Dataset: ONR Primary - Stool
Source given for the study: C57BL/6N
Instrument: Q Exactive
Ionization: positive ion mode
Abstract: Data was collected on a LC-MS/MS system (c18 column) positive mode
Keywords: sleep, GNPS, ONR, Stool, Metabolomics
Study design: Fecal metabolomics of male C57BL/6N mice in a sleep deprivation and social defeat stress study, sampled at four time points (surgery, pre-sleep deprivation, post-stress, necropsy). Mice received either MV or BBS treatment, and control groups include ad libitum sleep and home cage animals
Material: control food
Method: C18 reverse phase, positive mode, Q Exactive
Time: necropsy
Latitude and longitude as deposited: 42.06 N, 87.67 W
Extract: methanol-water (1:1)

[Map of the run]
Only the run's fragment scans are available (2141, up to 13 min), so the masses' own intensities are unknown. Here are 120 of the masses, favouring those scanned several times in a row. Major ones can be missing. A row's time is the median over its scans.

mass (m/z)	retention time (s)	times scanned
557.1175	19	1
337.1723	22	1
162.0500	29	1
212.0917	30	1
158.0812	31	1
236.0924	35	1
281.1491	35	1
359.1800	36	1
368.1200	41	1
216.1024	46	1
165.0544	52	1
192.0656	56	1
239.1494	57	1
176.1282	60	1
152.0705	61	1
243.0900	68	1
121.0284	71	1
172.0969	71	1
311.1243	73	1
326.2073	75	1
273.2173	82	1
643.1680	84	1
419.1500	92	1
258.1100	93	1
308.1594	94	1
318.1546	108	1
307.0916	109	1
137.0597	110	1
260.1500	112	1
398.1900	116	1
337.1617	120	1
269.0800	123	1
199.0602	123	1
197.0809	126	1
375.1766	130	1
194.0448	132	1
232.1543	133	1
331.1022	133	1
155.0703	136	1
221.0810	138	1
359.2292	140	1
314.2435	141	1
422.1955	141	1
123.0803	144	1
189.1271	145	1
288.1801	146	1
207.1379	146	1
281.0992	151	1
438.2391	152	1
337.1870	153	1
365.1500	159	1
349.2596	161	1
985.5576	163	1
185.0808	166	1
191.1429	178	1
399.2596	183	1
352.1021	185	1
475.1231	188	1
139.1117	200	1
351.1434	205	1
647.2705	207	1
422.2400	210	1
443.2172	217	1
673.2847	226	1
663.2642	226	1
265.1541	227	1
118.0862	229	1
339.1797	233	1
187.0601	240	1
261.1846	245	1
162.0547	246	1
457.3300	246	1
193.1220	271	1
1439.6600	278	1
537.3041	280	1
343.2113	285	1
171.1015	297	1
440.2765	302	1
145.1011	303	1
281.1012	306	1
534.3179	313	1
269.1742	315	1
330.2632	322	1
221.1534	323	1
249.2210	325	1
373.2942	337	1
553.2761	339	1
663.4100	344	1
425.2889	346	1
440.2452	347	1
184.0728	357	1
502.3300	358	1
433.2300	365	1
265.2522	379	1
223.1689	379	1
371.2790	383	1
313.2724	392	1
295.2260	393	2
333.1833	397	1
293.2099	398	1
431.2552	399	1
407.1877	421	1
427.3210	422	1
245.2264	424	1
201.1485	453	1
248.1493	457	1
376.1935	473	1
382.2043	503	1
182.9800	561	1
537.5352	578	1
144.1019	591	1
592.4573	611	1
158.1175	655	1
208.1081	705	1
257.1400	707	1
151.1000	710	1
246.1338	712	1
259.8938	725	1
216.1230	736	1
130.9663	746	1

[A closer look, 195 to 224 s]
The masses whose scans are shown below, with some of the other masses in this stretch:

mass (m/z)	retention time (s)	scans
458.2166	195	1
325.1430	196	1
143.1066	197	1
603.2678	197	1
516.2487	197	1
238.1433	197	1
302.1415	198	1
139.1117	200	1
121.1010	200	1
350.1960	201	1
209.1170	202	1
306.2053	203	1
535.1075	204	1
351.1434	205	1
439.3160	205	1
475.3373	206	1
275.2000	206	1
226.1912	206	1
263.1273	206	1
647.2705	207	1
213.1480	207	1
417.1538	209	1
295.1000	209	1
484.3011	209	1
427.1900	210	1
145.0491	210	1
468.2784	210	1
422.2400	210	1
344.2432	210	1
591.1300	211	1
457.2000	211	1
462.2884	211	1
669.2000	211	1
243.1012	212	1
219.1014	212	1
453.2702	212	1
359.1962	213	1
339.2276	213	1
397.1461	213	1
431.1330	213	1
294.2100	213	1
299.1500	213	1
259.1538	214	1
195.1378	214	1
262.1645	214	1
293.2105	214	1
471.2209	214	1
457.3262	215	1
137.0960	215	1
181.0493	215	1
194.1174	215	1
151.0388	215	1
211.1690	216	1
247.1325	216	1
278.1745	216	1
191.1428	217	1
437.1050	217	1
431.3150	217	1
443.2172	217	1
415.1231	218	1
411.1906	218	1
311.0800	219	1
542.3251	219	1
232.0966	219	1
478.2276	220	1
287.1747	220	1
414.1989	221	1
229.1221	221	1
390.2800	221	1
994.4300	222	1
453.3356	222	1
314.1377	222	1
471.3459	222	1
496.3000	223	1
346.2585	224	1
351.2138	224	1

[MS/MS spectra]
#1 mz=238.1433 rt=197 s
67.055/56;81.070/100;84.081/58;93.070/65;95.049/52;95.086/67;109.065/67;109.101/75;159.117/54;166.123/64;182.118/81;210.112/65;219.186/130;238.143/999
Tentative composition C13H20NO3+. (p = 0.80).
Fragment ions: 67.055: C5H7+ | 81.070: C6H9+ | 84.081: C5H10N+ | 93.070: C7H9+ | 95.049: C6H7O+ | 95.086: C7H11+ | 109.065: C7H9O+ | 109.101: C8H13+ | 159.117: C12H15+ (CH5NO3 lost) | 166.123: C10H16NO+ (C3H4O2 lost) | 182.118: C10H16NO2+ (C3H4O lost) | 210.112: C11H16NO3+ (C2H4 lost) | 238.143: C13H20NO3+ precursor

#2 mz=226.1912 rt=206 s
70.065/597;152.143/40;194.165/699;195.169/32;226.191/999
Ion C12H24N3O+, likely [M+H]+ of C12H23N3O; structure open. (p = 0.94).
Fragment ions: 70.065: C4H8N+ | 152.143: C10H18N+ (C2H6N2O lost) | 194.165: C11H20N3+ (CH4O lost) | 226.191: C12H24N3O+ precursor

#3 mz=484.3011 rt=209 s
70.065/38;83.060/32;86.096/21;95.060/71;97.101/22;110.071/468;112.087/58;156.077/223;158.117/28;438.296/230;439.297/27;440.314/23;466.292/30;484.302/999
Ion C24H42N3O7+, likely [M+H]+ of C24H41N3O7; structure open. (p = 0.81). Class: Carboxylic acids and derivatives.
Fragment ions: 70.065: C4H8N+ | 83.060: C4H7N2+ | 86.096: C5H12N+ | 95.060: C5H7N2+ | 97.101: C7H13+ | 110.071: C5H8N3+ | 112.087: C5H10N3+ | 156.077: C6H10N3O2+ | 158.117: C8H16NO2+ | 438.296: C23H40N3O5+ (CH2O2 lost) | 466.292: C24H40N3O6+ (H2O lost) | 484.302: C24H42N3O7+ precursor

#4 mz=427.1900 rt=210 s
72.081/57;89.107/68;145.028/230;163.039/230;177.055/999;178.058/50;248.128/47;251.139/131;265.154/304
By mass alone: 89.107 C4H13N2+, 72.081 C4H10N+. Tentative formulas, best first: C20H31N2O6S+ 0.28. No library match.

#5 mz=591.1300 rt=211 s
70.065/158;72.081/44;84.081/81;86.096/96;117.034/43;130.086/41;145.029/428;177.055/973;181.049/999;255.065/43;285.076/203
By mass alone: 86.096 C5H12N+, 84.081 C5H10N+, 70.065 C4H8N+. Possible markers: 70.065 (proline immonium). Tentative formulas, best first: C22H27N2O17+ 0.46. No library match.

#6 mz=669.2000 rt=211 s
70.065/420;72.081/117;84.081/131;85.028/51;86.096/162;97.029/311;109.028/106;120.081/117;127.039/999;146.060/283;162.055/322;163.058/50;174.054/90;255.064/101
By mass alone: 127.039 C6H7O3+, 120.081 C8H10N+, 109.028 C6H5O2+, 97.029 C5H5O2+, 86.096 C5H12N+, 85.028 C4H5O2+, 84.081 C5H10N+, 72.081 C4H10N+, 70.065 C4H8N+. Possible markers: 86.096 (leucine or isoleucine immonium), 70.065 (proline immonium). Formula: undetermined. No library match.

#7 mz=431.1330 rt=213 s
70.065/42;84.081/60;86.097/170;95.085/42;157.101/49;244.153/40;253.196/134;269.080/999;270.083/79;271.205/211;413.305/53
Losses from the precursor: C6H10O5 to 269.080. By mass alone: 86.097 C5H12N+, 84.081 C5H10N+. Possible markers: 86.097 (leucine or isoleucine immonium). Formula: undetermined. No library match.

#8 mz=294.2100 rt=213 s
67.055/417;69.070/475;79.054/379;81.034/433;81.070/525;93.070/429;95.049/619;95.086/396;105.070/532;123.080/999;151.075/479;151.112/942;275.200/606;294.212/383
By mass alone: 93.070 C7H9+, 81.070 C6H9+, 81.034 C5H5O+, 79.054 C6H7+, 69.070 C5H9+, 67.055 C5H7+. Tentative formulas, best first: C14H32NO3S+ 0.11. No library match.

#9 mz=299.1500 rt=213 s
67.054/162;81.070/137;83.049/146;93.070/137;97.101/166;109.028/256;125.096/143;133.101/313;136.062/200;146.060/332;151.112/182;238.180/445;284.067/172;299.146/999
By mass alone: 151.112 C10H15O+, 136.062 C5H6N5+, 133.101 C10H13+, 109.028 C6H5O2+, 97.101 C7H13+, 93.070 C7H9+, 83.049 C5H7O+, 81.070 C6H9+, 67.054 C5H7+. Possible markers: 136.062 (protonated adenine). Formula: undetermined. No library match.

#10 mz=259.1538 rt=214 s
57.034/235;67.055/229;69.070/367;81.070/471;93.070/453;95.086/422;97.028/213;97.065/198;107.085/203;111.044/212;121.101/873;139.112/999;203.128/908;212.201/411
Ion C13H23O5+, likely [M+H]+ of C13H22O5; structure open. (p = 0.73).
Fragment ions: 57.034: C3H5O+ | 67.055: C5H7+ | 69.070: C5H9+ | 81.070: C6H9+ | 93.070: C7H9+ | 95.086: C7H11+ | 97.028: C5H5O2+ | 97.065: C6H9O+ | 107.085: C8H11+ | 111.044: C6H7O2+ | 121.101: C9H13+ | 139.112: C9H15O+ | 203.128: C10H19O4+ (C3H4O lost)
Chance of each structure for C13H22O5 [M+H]+: 0.10 10-(oxiran-2-ylmethoxy)-10-oxodecanoic acid, O=C(O)CCCCCCCCC(=O)OCC1CO1 | 0.90 other

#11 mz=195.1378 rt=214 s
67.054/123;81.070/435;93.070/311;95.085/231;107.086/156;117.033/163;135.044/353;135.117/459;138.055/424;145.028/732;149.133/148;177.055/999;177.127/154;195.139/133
Losses from the precursor: H2O to 177.127, CH2O2 to 149.133, C2H4O2 to 135.117. By mass alone: 149.133 C11H17+, 135.117 C10H15+, 107.086 C8H11+, 95.085 C7H11+, 93.070 C7H9+, 81.070 C6H9+, 67.054 C5H7+. Formula: undetermined. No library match.

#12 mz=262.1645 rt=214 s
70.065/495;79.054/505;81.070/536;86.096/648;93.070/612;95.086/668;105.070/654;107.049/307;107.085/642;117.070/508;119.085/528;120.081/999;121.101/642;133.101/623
Tentative composition C12H24NO5+. (p = 0.84).
Fragment ions: 70.065: C4H8N+ | 79.054: C6H7+ | 81.070: C6H9+ | 86.096: C5H12N+ | 93.070: C7H9+ | 95.086: C7H11+ | 105.070: C8H9+ | 107.049: C7H7O+ | 107.085: C8H11+ | 117.070: C9H9+ | 119.085: C9H11+ | 120.081: C8H10N+ | 121.101: C9H13+ | 133.101: C10H13+

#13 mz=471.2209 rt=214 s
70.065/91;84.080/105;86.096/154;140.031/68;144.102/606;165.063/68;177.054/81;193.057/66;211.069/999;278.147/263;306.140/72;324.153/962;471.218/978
By mass alone: 144.102 C7H14NO2+, 86.096 C5H12N+, 84.080 C5H10N+, 70.065 C4H8N+. Possible markers: 86.096 (leucine or isoleucine immonium). Formula: undetermined. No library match.

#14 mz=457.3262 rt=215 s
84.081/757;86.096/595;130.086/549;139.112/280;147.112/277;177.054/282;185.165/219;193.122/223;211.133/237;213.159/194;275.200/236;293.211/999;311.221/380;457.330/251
Tentative composition C24H45N2O6+. (p = 0.56).
Fragment ions: 84.081: C5H10N+ | 86.096: C5H12N+ | 130.086: C6H12NO2+ | 139.112: C9H15O+ | 147.112: C6H15N2O2+ | 177.054: C10H9O3+ | 185.165: C10H21N2O+ | 193.122: C12H17O2+ | 211.133: C12H19O3+ | 213.159: C11H21N2O2+ | 293.211: C18H29O3+ | 311.221: C18H31O4+ | 457.330: C24H45N2O6+ precursor

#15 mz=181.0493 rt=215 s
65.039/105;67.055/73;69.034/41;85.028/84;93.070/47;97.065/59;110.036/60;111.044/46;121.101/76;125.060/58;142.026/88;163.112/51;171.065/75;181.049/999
By mass alone: 125.060 C7H9O2+, 111.044 C6H7O2+, 93.070 C7H9+, 85.028 C4H5O2+, 69.034 C4H5O+, 67.055 C5H7+, 65.039 C5H5+. Formula: undetermined. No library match.

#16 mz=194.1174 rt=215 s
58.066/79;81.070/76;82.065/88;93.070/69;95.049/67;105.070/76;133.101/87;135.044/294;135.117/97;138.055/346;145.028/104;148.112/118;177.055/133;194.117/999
Ion C11H16NO2+, likely [M+H]+ of C11H15NO2; structure open. (p = 0.85).
Fragment ions: 58.066: C3H8N+ | 81.070: C6H9+ | 82.065: C5H8N+ | 93.070: C7H9+ | 95.049: C6H7O+ (C5H9NO lost) | 105.070: C8H9+ (C3H7NO2 lost) | 133.101: C10H13+ (CH3NO2 lost) | 135.044: C8H7O2+ (C3H9N lost) | 135.117: C10H15+ (CHNO2 lost) | 138.055: C7H8NO2+ (C4H8 lost) | 148.112: C10H14N+ (CH2O2 lost) | 194.117: C11H16NO2+ precursor
Chance of each structure for C11H15NO2 [M+H]+: 0.20 Isobutamben, CC(C)COC(=O)c1ccc(N)cc1 | 0.80 other

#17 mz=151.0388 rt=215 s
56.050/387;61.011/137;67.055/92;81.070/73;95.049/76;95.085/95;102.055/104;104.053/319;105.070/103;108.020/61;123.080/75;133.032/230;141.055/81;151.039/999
The ion is C8H7O3+.

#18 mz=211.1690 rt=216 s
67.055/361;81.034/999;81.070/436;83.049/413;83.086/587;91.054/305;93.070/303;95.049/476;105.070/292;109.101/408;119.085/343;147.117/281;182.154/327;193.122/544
By mass alone: 109.101 C8H13+, 95.049 C6H7O+, 93.070 C7H9+, 83.086 C6H11+, 83.049 C5H7O+, 81.070 C6H9+, 81.034 C5H5O+, 67.055 C5H7+. Formula: undetermined. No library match.

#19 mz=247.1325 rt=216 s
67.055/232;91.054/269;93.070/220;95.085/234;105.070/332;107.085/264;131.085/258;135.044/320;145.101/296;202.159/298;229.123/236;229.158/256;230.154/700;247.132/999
The ion is C15H19O3+. (p = 1.00).
Fragment ions: 67.055: C5H7+ | 91.054: C7H7+ | 93.070: C7H9+ | 95.085: C7H11+ | 105.070: C8H9+ | 107.085: C8H11+ | 131.085: C10H11+ | 135.044: C8H7O2+ | 145.101: C11H13+ | 229.123: C15H17O2+ (H2O lost) | 247.132: C15H19O3+ precursor

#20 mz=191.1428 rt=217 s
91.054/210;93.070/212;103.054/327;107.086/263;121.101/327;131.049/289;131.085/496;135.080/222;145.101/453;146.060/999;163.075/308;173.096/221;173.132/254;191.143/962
The ion is C13H19O+. (p = 1.00).
Fragment ions: 91.054: C7H7+ | 93.070: C7H9+ (C6H10O lost) | 103.054: C8H7+ (C5H12O lost) | 107.086: C8H11+ (C5H8O lost) | 121.101: C9H13+ (C4H6O lost) | 131.085: C10H11+ (C3H8O lost) | 135.080: C9H11O+ (C4H8 lost) | 145.101: C11H13+ (C2H6O lost) | 173.132: C13H17+ (H2O lost) | 191.143: C13H19O+ precursor

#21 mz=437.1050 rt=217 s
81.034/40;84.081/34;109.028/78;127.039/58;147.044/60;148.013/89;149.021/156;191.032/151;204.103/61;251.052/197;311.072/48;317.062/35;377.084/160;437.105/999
Losses from the precursor: C2H4O2 to 377.084. By mass alone: 127.039 C6H7O3+, 109.028 C6H5O2+, 84.081 C5H10N+, 81.034 C5H5O+. Possible markers: 84.081 (lysine or pipecolate immonium). Formula: undetermined. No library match.

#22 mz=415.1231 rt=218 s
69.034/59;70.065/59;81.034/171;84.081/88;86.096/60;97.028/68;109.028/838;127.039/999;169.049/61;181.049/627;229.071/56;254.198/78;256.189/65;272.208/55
Tentative composition C18H23O11+. (p = 0.69).
Fragment ions: 69.034: C4H5O+ | 81.034: C5H5O+ | 97.028: C5H5O2+ | 109.028: C6H5O2+ | 127.039: C6H7O3+ | 169.049: C8H9O4+ | 181.049: C9H9O4+ | 229.071: C10H13O6+

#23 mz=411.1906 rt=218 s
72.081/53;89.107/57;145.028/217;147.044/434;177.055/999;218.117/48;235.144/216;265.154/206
Likely COc1cc(C=CC(=O)NCCCCNC(=O)C=Cc2ccc(O)cc2)ccc1O (C23H26N2O5, [M+H]+). (p = 0.73).
Fragment ions: 72.081: C4H10N+ | 89.107: C4H13N2+ | 145.028: C9H5O2+ | 147.044: C9H7O2+ coumaroyl acylium | 177.055: C10H9O3+ feruloyl acylium | 218.117: C13H16NO2+ | 235.144: C13H19N2O2+ | 265.154: C14H21N2O3+
Chance of each structure for C23H26N2O5 [M+H]+: 0.73 COc1cc(C=CC(=O)NCCCCNC(=O)C=Cc2ccc(O)cc2)ccc1O | 0.04 Coumaroyl feruloylputrescine, COc1cc(C=CC(=O)N(CCCCN)C(=O)C=Cc2ccc(O)cc2)ccc1O | 0.23 other

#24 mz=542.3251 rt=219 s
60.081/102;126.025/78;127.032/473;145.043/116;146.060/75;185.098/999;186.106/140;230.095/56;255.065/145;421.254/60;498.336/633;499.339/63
Losses from the precursor: CO2 to 498.336. By mass alone: 60.081 C3H10N+. Formula: undetermined. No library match.

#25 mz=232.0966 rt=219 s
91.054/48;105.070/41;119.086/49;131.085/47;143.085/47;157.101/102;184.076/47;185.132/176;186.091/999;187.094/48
Ion C13H14NO3+, likely [M+H]+ of C13H13NO3; structure open. (p = 0.82).
Fragment ions: 91.054: C7H7+ | 105.070: C8H9+ | 119.086: C9H11+ | 131.085: C10H11+ | 143.085: C11H11+ (C2H3NO3 lost) | 157.101: C12H13+ (CHNO3 lost) | 184.076: C12H10NO+ (CH4O2 lost) | 186.091: C12H12NO+ (CH2O2 lost)
Chance of each structure for C13H13NO3 [M+H]+: 0.30 2-(furan-2-ylamino)-3-phenylpropanoic acid, O=C(O)C(Cc1ccccc1)Nc1ccco1 | 0.09 6-hydroxy-2,3,4,9-tetrahydro-1H-carbazole-2-carboxylic acid, O=C(O)C1CCc2c([nH]c3ccc(O)cc23)C1 | 0.06 O=C(O)C(Cc1ccccc1)N1CC=CC1=O (in silico) | 0.55 other

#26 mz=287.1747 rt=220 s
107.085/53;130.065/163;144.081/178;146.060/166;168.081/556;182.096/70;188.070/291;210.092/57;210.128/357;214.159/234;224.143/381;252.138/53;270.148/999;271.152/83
Likely CCCCCC1NC(C(=O)O)Cc2c1[nH]c1ccccc21 (C17H22N2O2, [M+H]+). (p = 0.70).
Fragment ions: 107.085: C8H11+ | 130.065: C9H8N+ indolylmethyl (quinolinium) | 144.081: C10H10N+ | 146.060: C9H8NO+ | 168.081: C12H10N+ | 182.096: C13H12N+ | 188.070: C11H10NO2+ (C6H13N lost) | 210.092: C14H12NO+ | 210.128: C15H16N+ (C2H7NO2 lost) | 214.159: C15H20N+ (C2H3NO2 lost) | 224.143: C16H18N+ (CH5NO2 lost) | 252.138: C17H18NO+ (H2O + NH3 lost) | 270.148: C17H20NO2+ (NH3 lost)
Chance of each structure for C17H22N2O2 [M+H]+: 0.70 CCCCCC1NC(C(=O)O)Cc2c1[nH]c1ccccc21 | 0.30 other

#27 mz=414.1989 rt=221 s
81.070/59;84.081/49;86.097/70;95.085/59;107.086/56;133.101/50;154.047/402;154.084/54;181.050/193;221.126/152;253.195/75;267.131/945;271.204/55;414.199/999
Ion C20H29N3NaO5+, likely [M+Na]+ of C20H29N3O5; structure open. (p = 0.80).
Fragment ions: 81.070: C6H9+ | 84.081: C5H10N+ | 86.097: C5H12N+ | 95.085: C7H11+ | 107.086: C8H11+ | 133.101: C10H13+ | 154.047: C5H9NNaO3+ | 154.084: C6H13NNaO2+ | 181.050: C9H9O4+ | 221.126: C10H18N2NaO2+ | 253.195: C19H25+ | 267.131: C11H20N2NaO4+ | 414.199: C20H29N3NaO5+ precursor

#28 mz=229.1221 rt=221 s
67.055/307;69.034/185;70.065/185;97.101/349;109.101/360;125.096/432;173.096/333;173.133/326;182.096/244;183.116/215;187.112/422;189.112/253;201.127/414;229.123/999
Losses from the precursor: CO to 201.127, C2H2O to 187.112, CH2O2 to 183.116. By mass alone: 173.133 C13H17+, 109.101 C8H13+, 97.101 C7H13+, 70.065 C4H8N+, 69.034 C4H5O+, 67.055 C5H7+. Possible markers: 70.065 (proline immonium). Formula: undetermined. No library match.

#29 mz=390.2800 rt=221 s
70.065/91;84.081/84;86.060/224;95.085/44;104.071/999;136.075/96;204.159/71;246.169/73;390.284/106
By mass alone: 104.071 C4H10NO2+, 86.060 C4H8NO+, 84.081 C5H10N+, 70.065 C4H8N+. Formula: undetermined. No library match.

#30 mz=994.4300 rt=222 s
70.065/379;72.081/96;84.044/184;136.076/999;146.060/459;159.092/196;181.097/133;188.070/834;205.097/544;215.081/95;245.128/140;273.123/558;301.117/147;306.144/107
By mass alone: 159.092 C10H11N2+, 136.076 C8H10NO+, 84.044 C4H6NO+, 72.081 C4H10N+, 70.065 C4H8N+. Possible markers: 159.092 (tryptophan immonium), 136.076 (tyrosine immonium), 84.044 (glutamate or glutamine fragment). Formula: undetermined. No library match.

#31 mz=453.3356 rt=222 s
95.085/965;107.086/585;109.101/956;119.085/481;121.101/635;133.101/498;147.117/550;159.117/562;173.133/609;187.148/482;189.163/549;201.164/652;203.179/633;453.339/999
By mass alone: 173.133 C13H17+, 159.117 C12H15+, 147.117 C11H15+, 133.101 C10H13+, 121.101 C9H13+, 119.085 C9H11+, 109.101 C8H13+, 107.086 C8H11+, 95.085 C7H11+. Formula: undetermined. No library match.

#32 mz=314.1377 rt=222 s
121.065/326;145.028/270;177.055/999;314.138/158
The ion is C18H20NO4+. (p = 1.00).
Fragment ions: 121.065: C8H9O+ | 145.028: C9H5O2+ | 177.055: C10H9O3+ | 314.138: C18H20NO4+ precursor

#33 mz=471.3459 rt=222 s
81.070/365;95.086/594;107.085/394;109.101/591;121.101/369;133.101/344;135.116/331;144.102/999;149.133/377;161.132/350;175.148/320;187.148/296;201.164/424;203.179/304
By mass alone: 161.132 C12H17+, 149.133 C11H17+, 144.102 C7H14NO2+, 135.116 C10H15+, 133.101 C10H13+, 121.101 C9H13+, 109.101 C8H13+, 107.085 C8H11+, 95.086 C7H11+, 81.070 C6H9+. Formula: undetermined. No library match.

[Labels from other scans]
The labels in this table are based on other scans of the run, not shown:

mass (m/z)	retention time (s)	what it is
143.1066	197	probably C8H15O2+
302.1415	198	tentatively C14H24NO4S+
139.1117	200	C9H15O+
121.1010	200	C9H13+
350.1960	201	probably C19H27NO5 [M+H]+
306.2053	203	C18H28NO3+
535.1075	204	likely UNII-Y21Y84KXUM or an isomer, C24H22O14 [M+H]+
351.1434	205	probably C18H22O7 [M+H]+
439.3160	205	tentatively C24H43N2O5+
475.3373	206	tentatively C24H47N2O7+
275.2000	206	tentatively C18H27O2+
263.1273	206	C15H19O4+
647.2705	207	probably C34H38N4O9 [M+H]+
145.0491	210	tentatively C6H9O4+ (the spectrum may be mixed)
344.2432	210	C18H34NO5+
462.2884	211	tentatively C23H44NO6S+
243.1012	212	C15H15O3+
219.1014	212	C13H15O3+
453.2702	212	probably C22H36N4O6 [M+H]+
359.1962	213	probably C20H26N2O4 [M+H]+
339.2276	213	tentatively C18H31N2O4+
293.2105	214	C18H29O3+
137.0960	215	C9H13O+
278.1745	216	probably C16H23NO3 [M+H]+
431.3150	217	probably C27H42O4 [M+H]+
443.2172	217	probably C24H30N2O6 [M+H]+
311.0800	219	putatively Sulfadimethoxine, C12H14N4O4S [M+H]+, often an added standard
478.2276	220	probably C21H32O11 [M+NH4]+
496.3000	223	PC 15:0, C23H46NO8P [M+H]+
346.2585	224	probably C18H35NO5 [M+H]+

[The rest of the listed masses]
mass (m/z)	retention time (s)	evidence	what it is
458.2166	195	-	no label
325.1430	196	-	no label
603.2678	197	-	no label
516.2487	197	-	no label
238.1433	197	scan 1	tentatively C13H20NO3+
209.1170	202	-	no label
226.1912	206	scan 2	probably C12H23N3O [M+H]+
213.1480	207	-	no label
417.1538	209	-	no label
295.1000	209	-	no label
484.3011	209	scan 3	probably C24H41N3O7 [M+H]+
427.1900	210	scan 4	no label
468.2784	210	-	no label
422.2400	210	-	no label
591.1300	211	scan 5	no label
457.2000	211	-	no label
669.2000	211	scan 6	no label
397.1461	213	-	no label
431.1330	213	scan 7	no label
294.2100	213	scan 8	no label
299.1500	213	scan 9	no label
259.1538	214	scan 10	probably C13H22O5 [M+H]+
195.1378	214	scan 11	no label
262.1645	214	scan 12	tentatively C12H24NO5+
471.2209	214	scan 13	no label
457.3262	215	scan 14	tentatively C24H45N2O6+
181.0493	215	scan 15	no label
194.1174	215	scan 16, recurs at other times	probably C11H15NO2 [M+H]+ (perhaps background, or a peak's tail)
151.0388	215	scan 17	probably C8H7O3+
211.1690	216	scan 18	no label
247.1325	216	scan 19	C15H19O3+
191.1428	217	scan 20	C13H19O+
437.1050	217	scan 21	no label
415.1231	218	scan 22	tentatively C18H23O11+
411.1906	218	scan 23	likely COc1cc(C=CC(=O)NCCCCNC(=O)C=Cc2ccc(O)cc2)ccc1O, C23H26N2O5 [M+H]+
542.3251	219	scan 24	no label
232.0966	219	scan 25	probably C13H13NO3 [M+H]+
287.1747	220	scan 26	likely CCCCCC1NC(C(=O)O)Cc2c1[nH]c1ccccc21, C17H22N2O2 [M+H]+
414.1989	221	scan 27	probably C20H29N3O5 [M+Na]+
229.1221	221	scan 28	no label
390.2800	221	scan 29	no label
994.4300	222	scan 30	no label
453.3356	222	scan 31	no label
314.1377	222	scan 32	C18H20NO4+
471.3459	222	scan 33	no label
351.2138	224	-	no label